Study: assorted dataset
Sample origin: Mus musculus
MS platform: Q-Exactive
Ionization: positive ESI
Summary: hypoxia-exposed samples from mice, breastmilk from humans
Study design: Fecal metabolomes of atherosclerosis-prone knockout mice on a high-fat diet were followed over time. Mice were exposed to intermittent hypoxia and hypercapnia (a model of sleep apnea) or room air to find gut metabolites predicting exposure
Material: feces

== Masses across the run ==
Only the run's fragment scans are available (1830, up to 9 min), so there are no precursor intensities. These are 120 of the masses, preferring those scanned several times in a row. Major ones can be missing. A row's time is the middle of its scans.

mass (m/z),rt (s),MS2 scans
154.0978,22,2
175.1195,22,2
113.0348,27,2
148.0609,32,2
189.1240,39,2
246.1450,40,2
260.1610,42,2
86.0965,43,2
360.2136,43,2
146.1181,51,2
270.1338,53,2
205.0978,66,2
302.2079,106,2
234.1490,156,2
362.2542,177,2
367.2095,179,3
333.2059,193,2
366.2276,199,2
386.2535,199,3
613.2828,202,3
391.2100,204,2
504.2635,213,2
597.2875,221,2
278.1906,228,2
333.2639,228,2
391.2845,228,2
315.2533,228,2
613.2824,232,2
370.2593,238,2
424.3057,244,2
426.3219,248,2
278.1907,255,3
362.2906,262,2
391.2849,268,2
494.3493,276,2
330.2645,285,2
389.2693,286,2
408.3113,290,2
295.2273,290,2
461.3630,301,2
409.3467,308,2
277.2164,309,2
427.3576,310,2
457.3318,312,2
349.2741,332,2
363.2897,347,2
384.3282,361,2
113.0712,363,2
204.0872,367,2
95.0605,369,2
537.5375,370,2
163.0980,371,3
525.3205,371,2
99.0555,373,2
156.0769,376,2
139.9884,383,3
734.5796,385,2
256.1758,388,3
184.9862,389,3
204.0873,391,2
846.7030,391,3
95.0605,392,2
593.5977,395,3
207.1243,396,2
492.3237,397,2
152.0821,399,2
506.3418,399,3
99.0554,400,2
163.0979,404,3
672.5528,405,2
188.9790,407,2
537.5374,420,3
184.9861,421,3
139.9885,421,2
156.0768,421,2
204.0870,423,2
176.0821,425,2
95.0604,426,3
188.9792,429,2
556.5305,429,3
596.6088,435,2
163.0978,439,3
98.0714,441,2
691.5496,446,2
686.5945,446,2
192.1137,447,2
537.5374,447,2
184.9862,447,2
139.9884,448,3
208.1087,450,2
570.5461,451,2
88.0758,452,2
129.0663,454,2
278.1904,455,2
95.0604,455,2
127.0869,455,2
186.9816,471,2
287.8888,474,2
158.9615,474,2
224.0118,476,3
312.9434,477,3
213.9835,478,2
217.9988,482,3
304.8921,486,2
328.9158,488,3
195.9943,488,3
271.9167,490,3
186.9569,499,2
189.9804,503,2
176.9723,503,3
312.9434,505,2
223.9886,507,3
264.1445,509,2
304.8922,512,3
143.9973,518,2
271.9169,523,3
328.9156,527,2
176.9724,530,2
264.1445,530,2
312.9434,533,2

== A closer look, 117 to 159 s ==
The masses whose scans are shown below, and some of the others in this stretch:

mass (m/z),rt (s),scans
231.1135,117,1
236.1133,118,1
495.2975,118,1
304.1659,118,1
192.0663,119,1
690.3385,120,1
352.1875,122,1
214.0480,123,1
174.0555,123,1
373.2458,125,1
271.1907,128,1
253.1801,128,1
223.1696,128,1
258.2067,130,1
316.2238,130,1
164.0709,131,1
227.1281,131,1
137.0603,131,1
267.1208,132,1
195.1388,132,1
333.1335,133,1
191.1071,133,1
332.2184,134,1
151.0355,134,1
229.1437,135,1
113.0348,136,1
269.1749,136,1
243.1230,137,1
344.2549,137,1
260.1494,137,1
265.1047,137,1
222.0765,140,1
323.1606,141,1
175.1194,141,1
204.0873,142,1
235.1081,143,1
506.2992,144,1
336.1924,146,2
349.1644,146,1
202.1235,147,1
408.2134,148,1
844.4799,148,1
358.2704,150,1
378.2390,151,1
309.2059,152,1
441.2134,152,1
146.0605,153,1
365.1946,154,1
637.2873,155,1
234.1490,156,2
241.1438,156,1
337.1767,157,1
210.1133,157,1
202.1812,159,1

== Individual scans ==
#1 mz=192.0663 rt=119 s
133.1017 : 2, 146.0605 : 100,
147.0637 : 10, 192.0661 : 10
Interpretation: Tentatively 5-hydroxyindole-3-acetic acid, O=C(O)Cc1c[nH]c2ccc(O)cc12 (C10H9NO3, [M+H]+). Estimated probability 0.56. Class: Indoles and derivatives.
Possible structures for C10H9NO3 [M+H]+ (probability): 5-hydroxyindole-3-acetic acid, O=C(O)Cc1c[nH]c2ccc(O)cc12, p=56%; (2-oxo-2,3-dihydro-1H-indol-3-yl)acetic acid, O=C(O)CC1C(O)=Nc2ccccc21, p=7%; something else, p=37%
Peak assignments: 192.0661 C10H10NO3+ (precursor); 146.0605 C9H8NO+ (loss of CH2O2)

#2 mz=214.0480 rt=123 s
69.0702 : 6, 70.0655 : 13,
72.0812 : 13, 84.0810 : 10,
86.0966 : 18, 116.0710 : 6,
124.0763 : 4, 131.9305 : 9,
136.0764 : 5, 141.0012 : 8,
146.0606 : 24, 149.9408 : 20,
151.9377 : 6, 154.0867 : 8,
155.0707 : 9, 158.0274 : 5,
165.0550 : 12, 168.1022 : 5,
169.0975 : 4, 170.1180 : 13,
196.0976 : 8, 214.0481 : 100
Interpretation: Appears at about the same time as scan 1, and together they fit one molecule, C10H9NO3, as [M+H]+ there and [M+Na]+ here. That would make the ion C10H9NNaO3+.

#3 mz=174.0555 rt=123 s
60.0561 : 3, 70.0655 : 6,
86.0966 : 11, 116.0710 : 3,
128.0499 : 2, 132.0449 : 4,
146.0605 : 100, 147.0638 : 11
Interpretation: The ion is C10H8NO2+. Estimated probability 0.99.
Possible structures (probability): N-Phenylmaleimide, O=C1C=CC(=O)N1c1ccccc1 as [M+H]+, p=9%; (2-oxo-2,3-dihydro-1H-indol-3-yl)acetic acid, O=C(O)CC1C(O)=Nc2ccccc21 as [M+H-H2O]+, p=6%; something else, p=85%
Peak assignments: 146.0605 C9H8NO+ (loss of CO); 132.0449 C8H6NO+ (loss of C2H2O)

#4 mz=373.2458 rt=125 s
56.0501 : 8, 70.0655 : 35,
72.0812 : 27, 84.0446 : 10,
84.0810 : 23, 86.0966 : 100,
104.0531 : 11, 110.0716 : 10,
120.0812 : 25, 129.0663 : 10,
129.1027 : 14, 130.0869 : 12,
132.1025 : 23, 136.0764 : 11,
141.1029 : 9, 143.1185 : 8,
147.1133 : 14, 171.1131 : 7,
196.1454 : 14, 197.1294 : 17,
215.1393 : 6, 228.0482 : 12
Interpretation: Likely formula C17H32N4O5 ([M+H]+, ion C17H33N4O5+). Estimated probability 0.93.
Peak assignments: 215.1393 C10H19N2O3+ (loss of C7H14N2O2); 197.1294 C10H17N2O2+ (loss of C7H16N2O3); 196.1454 C10H18N3O+ (loss of C7H15NO4); 171.1131 C8H15N2O2+; 147.1133 C6H15N2O2+; 143.1185 C7H15N2O+; 141.1029 C7H13N2O+; 136.0764 C8H10NO+; 132.1025 C6H14NO2+; 130.0869 C6H12NO2+; 129.1027 C6H13N2O+; 129.0663 C5H9N2O2+; 120.0812 C8H10N+; 110.0716 C5H8N3+; 86.0966 C5H12N+; 84.0810 C5H10N+; 84.0446 C4H6NO+; 72.0812 C4H10N+; 70.0655 C4H8N+; 56.0501 C3H6N+

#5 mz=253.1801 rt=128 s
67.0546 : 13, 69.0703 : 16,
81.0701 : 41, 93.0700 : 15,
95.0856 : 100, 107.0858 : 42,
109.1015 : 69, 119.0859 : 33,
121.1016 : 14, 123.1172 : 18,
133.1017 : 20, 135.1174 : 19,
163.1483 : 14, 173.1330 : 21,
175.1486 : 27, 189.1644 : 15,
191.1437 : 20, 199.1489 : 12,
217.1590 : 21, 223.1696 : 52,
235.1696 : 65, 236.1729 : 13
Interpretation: Likely formula C15H24O3 ([M+H]+, ion C15H25O3+). Estimated probability 0.88.
Peak assignments: 235.1696 C15H23O2+ (loss of H2O); 223.1696 C14H23O2+ (loss of CH2O); 217.1590 C15H21O+ (loss of 2 H2O); 199.1489 C15H19+ (loss of 3 H2O); 191.1437 C13H19O+ (loss of C2H6O2); 189.1644 C14H21+ (loss of CH2O2 + H2O); 175.1486 C13H19+ (loss of C2H6O3); 173.1330 C13H17+; 163.1483 C12H19+ (loss of C3H6O3); 135.1174 C10H15+ (loss of C5H10O3); 133.1017 C10H13+ (loss of C5H12O3); 123.1172 C9H15+ (loss of C6H10O3); 121.1016 C9H13+ (loss of C6H12O3); 119.0859 C9H11+ (loss of C6H14O3); 109.1015 C8H13+ (loss of C7H12O3); 107.0858 C8H11+ (loss of C7H14O3); 95.0856 C7H11+ (loss of C8H14O3); 93.0700 C7H9+ (loss of C8H16O3); 81.0701 C6H9+ (loss of C9H16O3); 69.0703 C5H9+ (loss of C10H16O3); 67.0546 C5H7+ (loss of C10H18O3)

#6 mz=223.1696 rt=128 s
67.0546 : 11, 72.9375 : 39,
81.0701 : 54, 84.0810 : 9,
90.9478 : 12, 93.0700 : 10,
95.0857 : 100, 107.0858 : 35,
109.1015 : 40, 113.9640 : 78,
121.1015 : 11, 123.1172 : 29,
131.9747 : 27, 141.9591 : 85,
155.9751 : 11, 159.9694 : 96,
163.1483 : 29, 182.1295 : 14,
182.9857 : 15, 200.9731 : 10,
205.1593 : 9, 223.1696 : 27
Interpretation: The ion is C14H23O2+. A better scan would help confirm this. Some main peaks are unassigned, so the spectrum may be mixed.

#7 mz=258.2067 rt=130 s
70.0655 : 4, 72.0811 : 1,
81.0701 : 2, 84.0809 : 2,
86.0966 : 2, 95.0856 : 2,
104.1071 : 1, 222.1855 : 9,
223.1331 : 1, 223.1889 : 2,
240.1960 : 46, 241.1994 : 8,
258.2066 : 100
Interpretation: Likely formula C14H27NO3 ([M+H]+, ion C14H28NO3+). Estimated probability 0.93.
Possible structures for C14H27NO3 [M+H]+ (probability): CC1NC(CCCCCCCC(=O)O)CCC1O, p=21%; something else, p=79%
Peak assignments: 258.2066 C14H28NO3+ (precursor); 240.1960 C14H26NO2+ (loss of H2O); 222.1855 C14H24NO+ (loss of 2 H2O); 95.0856 C7H11+ (loss of C7H17NO3); 86.0966 C5H12N+ (loss of C9H16O3); 84.0809 C5H10N+ (loss of C9H18O3); 81.0701 C6H9+ (loss of C8H19NO3); 70.0655 C4H8N+ (loss of C10H20O3)

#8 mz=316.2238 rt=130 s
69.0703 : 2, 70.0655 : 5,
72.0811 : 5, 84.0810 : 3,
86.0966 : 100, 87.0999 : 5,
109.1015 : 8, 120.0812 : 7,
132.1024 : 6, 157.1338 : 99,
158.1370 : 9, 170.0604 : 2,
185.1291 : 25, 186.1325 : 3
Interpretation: Likely formula C15H29N3O4 ([M+H]+, ion C15H30N3O4+). Estimated probability 0.99.
Possible structures for C15H29N3O4 [M+H]+ (probability): Ala-Ile-Ile, CCC(C)C(NC(=O)C(NC(=O)C(C)N)C(C)CC)C(=O)O, p=8%; Ala-Ile-Leu, CCC(C)C(NC(=O)C(C)N)C(=O)NC(CC(C)C)C(=O)O, p=6%; Ala-Leu-Ile, CCC(C)C(NC(=O)C(CC(C)C)NC(=O)C(C)N)C(=O)O, p=5%; Ala-Leu-Leu, CC(C)CC(NC(=O)C(CC(C)C)NC(=O)C(C)N)C(=O)O, p=3%; something else, p=78%
Peak assignments: 185.1291 C9H17N2O2+ (loss of C6H13NO2); 157.1338 C8H17N2O+ (loss of C7H13NO3); 132.1024 C6H14NO2+ (loss of C9H16N2O2); 120.0812 C8H10N+; 109.1015 C8H13+; 86.0966 C5H12N+; 72.0811 C4H10N+; 70.0655 C4H8N+

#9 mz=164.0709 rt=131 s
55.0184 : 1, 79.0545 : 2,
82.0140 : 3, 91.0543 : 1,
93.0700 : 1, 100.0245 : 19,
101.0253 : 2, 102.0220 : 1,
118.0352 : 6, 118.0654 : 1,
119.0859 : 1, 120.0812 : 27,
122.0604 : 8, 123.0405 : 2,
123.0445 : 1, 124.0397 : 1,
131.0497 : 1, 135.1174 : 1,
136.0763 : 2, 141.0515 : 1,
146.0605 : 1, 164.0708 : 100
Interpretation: The ion is C9H10NO2+. Estimated probability 0.99.
Possible structures (probability): Tyrosine, NC(Cc1ccc(O)cc1)C(=O)O as [M+H-H2O]+, p=7%; 7-Hydroxy-3,4-dihydrocarbostyril, O=C1CCc2ccc(O)cc2N1 as [M+H]+, p=4%; something else, p=89%
Peak assignments: 164.0708 C9H10NO2+ (precursor); 146.0605 C9H8NO+ (loss of H2O); 136.0763 C8H10NO+ (loss of CO); 124.0397 C6H6NO2+ (loss of C3H4); 123.0445 C7H7O2+ (loss of C2H3N); 122.0604 C7H8NO+ (loss of C2H2O); 120.0812 C8H10N+ (loss of CO2); 79.0545 C6H7+ (loss of C3H3NO2)

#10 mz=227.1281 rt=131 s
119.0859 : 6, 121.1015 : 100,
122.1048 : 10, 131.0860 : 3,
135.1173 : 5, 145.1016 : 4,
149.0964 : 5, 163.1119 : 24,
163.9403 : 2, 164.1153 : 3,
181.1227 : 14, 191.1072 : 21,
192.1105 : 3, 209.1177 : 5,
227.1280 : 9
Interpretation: The ion is C12H19O4+. Estimated probability 1.00.
Peak assignments: 227.1280 C12H19O4+ (precursor); 209.1177 C12H17O3+ (loss of H2O); 191.1072 C12H15O2+ (loss of 2 H2O); 181.1227 C11H17O2+ (loss of CH2O2); 163.1119 C11H15O+ (loss of CH2O2 + H2O); 149.0964 C10H13O+ (loss of C2H6O3); 135.1173 C10H15+ (loss of C2H4O4); 121.1015 C9H13+ (loss of C3H6O4); 119.0859 C9H11+ (loss of C3H8O4)

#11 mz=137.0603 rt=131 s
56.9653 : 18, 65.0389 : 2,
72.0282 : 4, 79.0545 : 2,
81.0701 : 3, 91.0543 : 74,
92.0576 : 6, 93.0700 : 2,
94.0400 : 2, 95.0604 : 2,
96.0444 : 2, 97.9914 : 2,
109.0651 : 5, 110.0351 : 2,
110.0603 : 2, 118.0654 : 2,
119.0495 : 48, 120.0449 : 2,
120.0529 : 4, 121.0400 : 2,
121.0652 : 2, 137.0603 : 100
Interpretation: Likely formula C8H8O2 ([M+H]+, ion C8H9O2+). Estimated probability 0.91.
Possible structures for C8H8O2 [M+H]+ (probability): Phenylacetic acid, O=C(O)Cc1ccccc1, p=11%; 2'-Hydroxyacetophenone, CC(=O)c1ccccc1O, p=9%; 3,4-Dihydroxystyrene, C=Cc1ccc(O)c(O)c1, p=3%; something else, p=77%
Peak assignments: 137.0603 C8H9O2+ (precursor); 119.0495 C8H7O+ (loss of H2O); 109.0651 C7H9O+ (loss of CO); 91.0543 C7H7+ (loss of CH2O2)

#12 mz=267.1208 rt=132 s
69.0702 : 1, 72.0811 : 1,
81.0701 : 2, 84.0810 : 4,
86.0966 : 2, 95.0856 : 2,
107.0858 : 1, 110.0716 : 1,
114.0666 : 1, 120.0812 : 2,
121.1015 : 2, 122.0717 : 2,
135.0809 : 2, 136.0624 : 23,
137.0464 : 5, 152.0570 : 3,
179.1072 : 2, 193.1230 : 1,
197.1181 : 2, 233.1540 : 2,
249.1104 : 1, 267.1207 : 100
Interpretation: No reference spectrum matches. No formula scored well. Fragments with one fitting formula: 137.0464 C5H5N4O+, 136.0624 C5H6N5+, 122.0717 C6H8N3+, 121.1015 C9H13+, 120.0812 C8H10N+, 114.0666 C4H8N3O+, 110.0716 C5H8N3+, 107.0858 C8H11+, 95.0856 C7H11+, 86.0966 C5H12N+, 84.0810 C5H10N+, 81.0701 C6H9+, 72.0811 C4H10N+, 69.0702 C5H9+. Commonly read as 136.0624 (protonated adenine), 84.0810 (lysine or pipecolate immonium), though other structures fit.

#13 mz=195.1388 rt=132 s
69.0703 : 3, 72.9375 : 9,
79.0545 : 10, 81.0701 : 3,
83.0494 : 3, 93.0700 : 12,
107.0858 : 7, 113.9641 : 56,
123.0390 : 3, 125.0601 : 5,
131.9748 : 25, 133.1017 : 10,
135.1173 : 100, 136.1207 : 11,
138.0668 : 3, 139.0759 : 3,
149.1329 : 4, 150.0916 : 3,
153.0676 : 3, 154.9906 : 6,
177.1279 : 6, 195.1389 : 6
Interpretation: The ion is C12H19O2+. Estimated probability 1.00.
Peak assignments: 195.1389 C12H19O2+ (precursor); 177.1279 C12H17O+ (loss of H2O); 149.1329 C11H17+ (loss of CH2O2); 135.1173 C10H15+ (loss of C2H4O2); 133.1017 C10H13+ (loss of C2H6O2); 125.0601 C7H9O2+ (loss of C5H10); 107.0858 C8H11+ (loss of C4H8O2); 93.0700 C7H9+ (loss of C5H10O2); 79.0545 C6H7+ (loss of C6H12O2)

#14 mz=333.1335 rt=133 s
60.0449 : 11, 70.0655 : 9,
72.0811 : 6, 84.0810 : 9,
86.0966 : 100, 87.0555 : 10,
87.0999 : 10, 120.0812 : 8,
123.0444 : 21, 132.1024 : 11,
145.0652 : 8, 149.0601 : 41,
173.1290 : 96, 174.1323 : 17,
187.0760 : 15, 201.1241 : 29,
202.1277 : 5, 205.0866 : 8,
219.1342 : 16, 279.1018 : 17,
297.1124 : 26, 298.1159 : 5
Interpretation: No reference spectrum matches. No formula scored well. Losses from the precursor: 2 H2O to 297.1124, 3 H2O to 279.1018, C6H10O4 to 187.0760. Fragments with one fitting formula: 173.1290 C8H17N2O2+, 132.1024 C6H14NO2+, 123.0444 C7H7O2+, 120.0812 C8H10N+, 87.0555 C3H7N2O+, 86.0966 C5H12N+, 84.0810 C5H10N+, 72.0811 C4H10N+, 70.0655 C4H8N+, 60.0449 C2H6NO+. Commonly read as 86.0966 (leucine or isoleucine immonium), though other structures fit.

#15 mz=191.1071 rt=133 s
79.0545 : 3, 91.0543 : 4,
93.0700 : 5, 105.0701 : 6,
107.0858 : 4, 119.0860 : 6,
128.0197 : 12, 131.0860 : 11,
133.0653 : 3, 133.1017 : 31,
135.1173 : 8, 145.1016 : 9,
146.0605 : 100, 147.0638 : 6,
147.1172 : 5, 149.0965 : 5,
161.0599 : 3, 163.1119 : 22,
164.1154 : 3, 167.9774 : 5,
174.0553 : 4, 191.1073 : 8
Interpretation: The ion is C12H15O2+. Another ion of the same compound would help confirm this. Some main peaks are unassigned, so the spectrum may be mixed.

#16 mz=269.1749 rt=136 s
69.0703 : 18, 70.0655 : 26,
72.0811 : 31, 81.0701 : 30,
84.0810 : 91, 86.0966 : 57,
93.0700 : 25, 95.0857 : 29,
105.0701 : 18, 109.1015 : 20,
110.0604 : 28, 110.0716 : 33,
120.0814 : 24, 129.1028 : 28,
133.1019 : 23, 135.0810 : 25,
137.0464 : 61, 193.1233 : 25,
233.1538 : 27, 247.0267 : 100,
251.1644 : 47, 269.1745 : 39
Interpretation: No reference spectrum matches. No formula scored well. Losses from the precursor: H2O to 251.1644, 2 H2O to 233.1538. Fragments with one fitting formula: 135.0810 C9H11O+, 133.1019 C10H13+, 120.0814 C8H10N+, 110.0716 C5H8N3+, 109.1015 C8H13+, 105.0701 C8H9+, 95.0857 C7H11+, 93.0700 C7H9+, 86.0966 C5H12N+, 84.0810 C5H10N+, 81.0701 C6H9+, 72.0811 C4H10N+, 70.0655 C4H8N+, 69.0703 C5H9+. Commonly read as 120.0814 (phenylalanine immonium), 110.0716 (histidine immonium), 86.0966 (leucine or isoleucine immonium), though other structures fit.

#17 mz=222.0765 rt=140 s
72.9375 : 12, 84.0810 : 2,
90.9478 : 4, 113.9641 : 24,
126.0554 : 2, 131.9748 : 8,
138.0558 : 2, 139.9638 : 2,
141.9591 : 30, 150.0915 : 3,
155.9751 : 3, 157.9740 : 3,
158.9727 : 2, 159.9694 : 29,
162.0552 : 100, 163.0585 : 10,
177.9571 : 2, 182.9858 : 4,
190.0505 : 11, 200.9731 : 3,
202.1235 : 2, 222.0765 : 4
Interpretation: Likely formula C11H11NO4 ([M+H]+, ion C11H12NO4+). Estimated probability 0.82.
Peak assignments: 222.0765 C11H12NO4+ (precursor); 190.0505 C10H8NO3+ (loss of CH4O); 162.0552 C9H8NO2+ (loss of C2H4O2)

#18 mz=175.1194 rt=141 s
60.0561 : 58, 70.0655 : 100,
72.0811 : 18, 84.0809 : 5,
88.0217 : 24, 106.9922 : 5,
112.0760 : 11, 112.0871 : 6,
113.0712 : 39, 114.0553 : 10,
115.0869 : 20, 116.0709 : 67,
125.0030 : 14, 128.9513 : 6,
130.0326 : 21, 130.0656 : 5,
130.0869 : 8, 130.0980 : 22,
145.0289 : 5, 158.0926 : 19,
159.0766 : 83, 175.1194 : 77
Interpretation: Likely Arginine, NC(N)=NCCCC(N)C(=O)O (C6H14N4O2, [M+H]+). Estimated probability 0.78. Class: Carboxylic acids and derivatives.
Possible structures for C6H14N4O2 [M+H]+ (probability): Arginine, NC(N)=NCCCC(N)C(=O)O, p=78%; something else, p=22%
Peak assignments: 175.1194 C6H15N4O2+ (precursor); 158.0926 C6H12N3O2+ (loss of NH3); 130.0980 C5H12N3O+ (loss of CH3NO); 116.0709 C5H10NO2+ (loss of CH5N3); 115.0869 C5H11N2O+ (loss of CH4N2O); 114.0553 C5H8NO2+ (loss of CH7N3); 113.0712 C5H9N2O+ (loss of CH6N2O); 112.0871 C5H10N3+ (loss of CH5NO2); 84.0809 C5H10N+ (loss of CH5N3O2); 72.0811 C4H10N+ (loss of C2H5N3O2); 70.0655 C4H8N+ (loss of C2H7N3O2)

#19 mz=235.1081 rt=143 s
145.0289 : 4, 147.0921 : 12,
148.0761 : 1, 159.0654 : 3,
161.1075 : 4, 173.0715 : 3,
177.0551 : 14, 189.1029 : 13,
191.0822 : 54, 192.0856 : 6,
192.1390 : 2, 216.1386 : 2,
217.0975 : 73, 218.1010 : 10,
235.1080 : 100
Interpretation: Tentatively 4-(2-hydroxyethyl)-6,7-dimethyl-1H-quinoxaline-2,3-dione, Cc1cc2[nH]c(=O)c(=O)n(CCO)c2cc1C (C12H14N2O3, [M+H]+). Estimated probability 0.59.
Possible structures for C12H14N2O3 [M+H]+ (probability): 4-(2-hydroxyethyl)-6,7-dimethyl-1H-quinoxaline-2,3-dione, Cc1cc2[nH]c(=O)c(=O)n(CCO)c2cc1C, p=59%; 6-methyl-4-morpholin-4-yl-1H-furo[3,4-c]pyridin-3-one, Cc1cc2c(c(N3CCOCC3)n1)C(=O)OC2, p=6%; something else, p=35%
Peak assignments: 235.1080 C12H15N2O3+ (precursor); 217.0975 C12H13N2O2+ (loss of H2O); 191.0822 C10H11N2O2+ (loss of C2H4O); 189.1029 C11H13N2O+ (loss of CH2O2); 177.0551 C10H9O3+ (loss of C2H6N2); 173.0715 C10H9N2O+ (loss of C2H6O2); 161.1075 C10H13N2+ (loss of C2H2O3); 147.0921 C9H11N2+ (loss of C3H4O3); 145.0289 C9H5O2+ (loss of C3H10N2O)

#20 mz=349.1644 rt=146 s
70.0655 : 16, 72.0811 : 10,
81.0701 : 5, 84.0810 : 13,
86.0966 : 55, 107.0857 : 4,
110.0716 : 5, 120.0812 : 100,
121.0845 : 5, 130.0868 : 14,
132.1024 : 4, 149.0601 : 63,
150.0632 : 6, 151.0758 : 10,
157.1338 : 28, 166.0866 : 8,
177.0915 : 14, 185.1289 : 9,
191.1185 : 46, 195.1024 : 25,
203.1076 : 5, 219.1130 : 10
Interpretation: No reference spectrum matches. No formula scored well. Fragments with one fitting formula: 157.1338 C8H17N2O+, 130.0868 C6H12NO2+, 120.0812 C8H10N+, 86.0966 C5H12N+, 84.0810 C5H10N+, 72.0811 C4H10N+, 70.0655 C4H8N+. Commonly read as 120.0812 (phenylalanine immonium), 86.0966 (leucine or isoleucine immonium), 70.0655 (proline immonium), though other structures fit.

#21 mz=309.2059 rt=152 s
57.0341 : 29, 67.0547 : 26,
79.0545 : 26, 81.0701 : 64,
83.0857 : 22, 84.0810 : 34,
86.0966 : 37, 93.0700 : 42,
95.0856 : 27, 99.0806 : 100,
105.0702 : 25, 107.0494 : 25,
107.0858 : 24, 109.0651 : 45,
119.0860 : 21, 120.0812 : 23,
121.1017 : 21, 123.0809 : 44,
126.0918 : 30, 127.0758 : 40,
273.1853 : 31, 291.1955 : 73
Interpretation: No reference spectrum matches. No formula scored well. Losses from the precursor: H2O to 291.1955, 2 H2O to 273.1853. Fragments with one fitting formula: 127.0758 C7H11O2+, 123.0809 C8H11O+, 121.1017 C9H13+, 120.0812 C8H10N+, 119.0860 C9H11+, 109.0651 C7H9O+, 107.0858 C8H11+, 107.0494 C7H7O+, 105.0702 C8H9+, 99.0806 C6H11O+, 95.0856 C7H11+, 93.0700 C7H9+, 86.0966 C5H12N+, 84.0810 C5H10N+, 83.0857 C6H11+, 81.0701 C6H9+, 79.0545 C6H7+, 67.0547 C5H7+, 57.0341 C3H5O+. Commonly read as 120.0812 (phenylalanine immonium), 86.0966 (leucine or isoleucine immonium), 84.0810 (lysine or pipecolate immonium), though other structures fit.

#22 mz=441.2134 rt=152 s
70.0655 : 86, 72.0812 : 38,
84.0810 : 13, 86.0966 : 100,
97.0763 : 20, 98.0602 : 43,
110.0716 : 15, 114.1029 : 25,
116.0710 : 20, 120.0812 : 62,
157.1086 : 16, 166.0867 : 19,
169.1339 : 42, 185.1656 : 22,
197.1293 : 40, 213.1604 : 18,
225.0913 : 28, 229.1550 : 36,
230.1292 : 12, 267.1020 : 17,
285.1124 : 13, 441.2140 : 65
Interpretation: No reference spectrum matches. Ranked ion formulas (unconfirmed): C23H29N4O5+ 0.83. Top candidate: [M+H]+ of C23H28N4O5. Under C23H29N4O5+: assigned product ions: 285.1124 C17H17O4+, 267.1020 C17H15O3+, 230.1292 C13H16N3O+, 229.1550 C11H21N2O3+, 225.0913 C15H13O2+, 213.1604 C11H21N2O2+, 197.1293 C10H17N2O2+, 185.1656 C10H21N2O+, 169.1339 C9H17N2O+, 166.0867 C9H12NO2+, 157.1086 C6H13N4O+, 120.0812 C8H10N+, 116.0710 C5H10NO2+, 114.1029 C5H12N3+, 110.0716 C5H8N3+, 98.0602 C5H8NO+, 97.0763 C5H9N2+, 86.0966 C5H12N+, 84.0810 C5H10N+, 72.0812 C4H10N+, 70.0655 C4H8N+.

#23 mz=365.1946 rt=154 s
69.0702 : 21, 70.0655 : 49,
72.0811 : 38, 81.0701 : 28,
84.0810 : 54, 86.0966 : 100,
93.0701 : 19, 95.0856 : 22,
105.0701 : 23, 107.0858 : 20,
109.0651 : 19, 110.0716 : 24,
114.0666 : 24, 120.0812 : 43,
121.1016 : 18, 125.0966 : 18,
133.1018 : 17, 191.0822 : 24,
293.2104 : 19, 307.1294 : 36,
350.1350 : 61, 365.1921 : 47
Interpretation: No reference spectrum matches. No formula scored well. Fragments with one fitting formula: 133.1018 C10H13+, 125.0966 C8H13O+, 121.1016 C9H13+, 120.0812 C8H10N+, 114.0666 C4H8N3O+, 110.0716 C5H8N3+, 109.0651 C7H9O+, 107.0858 C8H11+, 105.0701 C8H9+, 95.0856 C7H11+, 93.0701 C7H9+, 86.0966 C5H12N+, 84.0810 C5H10N+, 81.0701 C6H9+, 72.0811 C4H10N+, 70.0655 C4H8N+, 69.0702 C5H9+. Commonly read as 120.0812 (phenylalanine immonium), 110.0716 (histidine immonium), 86.0966 (leucine or isoleucine immonium), though other structures fit.

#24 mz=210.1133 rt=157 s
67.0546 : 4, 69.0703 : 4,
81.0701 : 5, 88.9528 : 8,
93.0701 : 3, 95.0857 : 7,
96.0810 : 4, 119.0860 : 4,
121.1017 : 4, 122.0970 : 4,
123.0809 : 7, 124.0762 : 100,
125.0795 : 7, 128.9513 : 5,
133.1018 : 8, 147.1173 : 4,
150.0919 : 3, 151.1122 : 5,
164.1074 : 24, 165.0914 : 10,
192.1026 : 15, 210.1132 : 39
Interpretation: Likely formula C11H15NO3 ([M+H]+, ion C11H16NO3+). Estimated probability 0.82.
Peak assignments: 210.1132 C11H16NO3+ (precursor); 192.1026 C11H14NO2+ (loss of H2O); 165.0914 C10H13O2+ (loss of CH3NO); 164.1074 C10H14NO+ (loss of CH2O2); 151.1122 C10H15O+ (loss of CHNO2); 133.1018 C10H13+ (loss of CH3NO3); 124.0762 C7H10NO+ (loss of C4H6O2); 123.0809 C8H11O+ (loss of C3H5NO2); 119.0860 C9H11+ (loss of C2H5NO3); 96.0810 C6H10N+ (loss of C5H6O3); 95.0857 C7H11+ (loss of C4H5NO3); 81.0701 C6H9+ (loss of C5H7NO3); 69.0703 C5H9+ (loss of C6H7NO3)

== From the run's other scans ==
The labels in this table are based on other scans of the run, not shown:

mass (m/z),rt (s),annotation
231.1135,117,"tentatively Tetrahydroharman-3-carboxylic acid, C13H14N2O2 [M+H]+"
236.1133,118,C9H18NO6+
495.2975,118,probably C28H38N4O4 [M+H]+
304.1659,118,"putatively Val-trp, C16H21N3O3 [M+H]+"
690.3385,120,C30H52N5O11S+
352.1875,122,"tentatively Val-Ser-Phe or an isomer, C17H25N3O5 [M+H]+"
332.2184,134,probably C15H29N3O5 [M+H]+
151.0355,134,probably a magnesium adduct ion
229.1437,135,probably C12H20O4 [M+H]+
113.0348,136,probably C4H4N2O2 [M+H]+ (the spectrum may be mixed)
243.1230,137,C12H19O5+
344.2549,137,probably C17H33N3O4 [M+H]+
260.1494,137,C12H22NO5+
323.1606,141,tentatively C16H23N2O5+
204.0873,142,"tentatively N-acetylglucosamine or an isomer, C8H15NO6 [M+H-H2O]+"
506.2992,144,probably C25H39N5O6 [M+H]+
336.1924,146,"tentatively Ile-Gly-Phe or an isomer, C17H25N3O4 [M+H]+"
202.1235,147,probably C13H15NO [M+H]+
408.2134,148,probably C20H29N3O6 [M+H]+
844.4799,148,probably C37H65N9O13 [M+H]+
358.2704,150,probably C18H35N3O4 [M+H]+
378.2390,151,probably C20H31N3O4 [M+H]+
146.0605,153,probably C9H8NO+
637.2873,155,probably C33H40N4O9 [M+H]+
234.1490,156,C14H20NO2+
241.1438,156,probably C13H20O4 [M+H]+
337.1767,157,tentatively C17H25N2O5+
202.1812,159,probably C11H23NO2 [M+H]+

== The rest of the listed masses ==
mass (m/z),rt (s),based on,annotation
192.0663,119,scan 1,"tentatively 5-hydroxyindole-3-acetic acid, C10H9NO3 [M+H]+"
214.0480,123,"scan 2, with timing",probably [M+Na]+ of the molecule that gives 192.0663 (tentatively 5-hydroxyindole-3-acetic acid)
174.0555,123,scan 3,C10H8NO2+
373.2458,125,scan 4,probably C17H32N4O5 [M+H]+
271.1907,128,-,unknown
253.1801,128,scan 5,probably C15H24O3 [M+H]+
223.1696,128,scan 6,probably C14H23O2+ (the spectrum may be mixed)
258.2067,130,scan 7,probably C14H27NO3 [M+H]+
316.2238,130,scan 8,probably C15H29N3O4 [M+H]+
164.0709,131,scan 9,C9H10NO2+
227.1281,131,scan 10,C12H19O4+
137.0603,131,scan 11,probably C8H8O2 [M+H]+
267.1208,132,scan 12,unknown
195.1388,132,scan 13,C12H19O2+
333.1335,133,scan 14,unknown
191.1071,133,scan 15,probably C12H15O2+ (the spectrum may be mixed)
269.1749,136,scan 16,unknown
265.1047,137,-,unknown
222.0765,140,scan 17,probably C11H11NO4 [M+H]+
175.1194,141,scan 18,"likely Arginine, C6H14N4O2 [M+H]+"
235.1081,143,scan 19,"tentatively 4-(2-hydroxyethyl)-6,7-dimethyl-1H-quinoxaline-2,3-dione, C12H14N2O3 [M+H]+"
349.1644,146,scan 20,unknown
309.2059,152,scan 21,unknown
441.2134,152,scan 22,unknown
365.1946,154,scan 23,unknown
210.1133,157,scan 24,probably C11H15NO3 [M+H]+

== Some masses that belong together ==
- At 119 s, 2 masses probably come from one molecule, tentatively 5-hydroxyindole-3-acetic acid (C10H9NO3): 192.0663 [M+H]+ and 214.0480 [M+Na]+.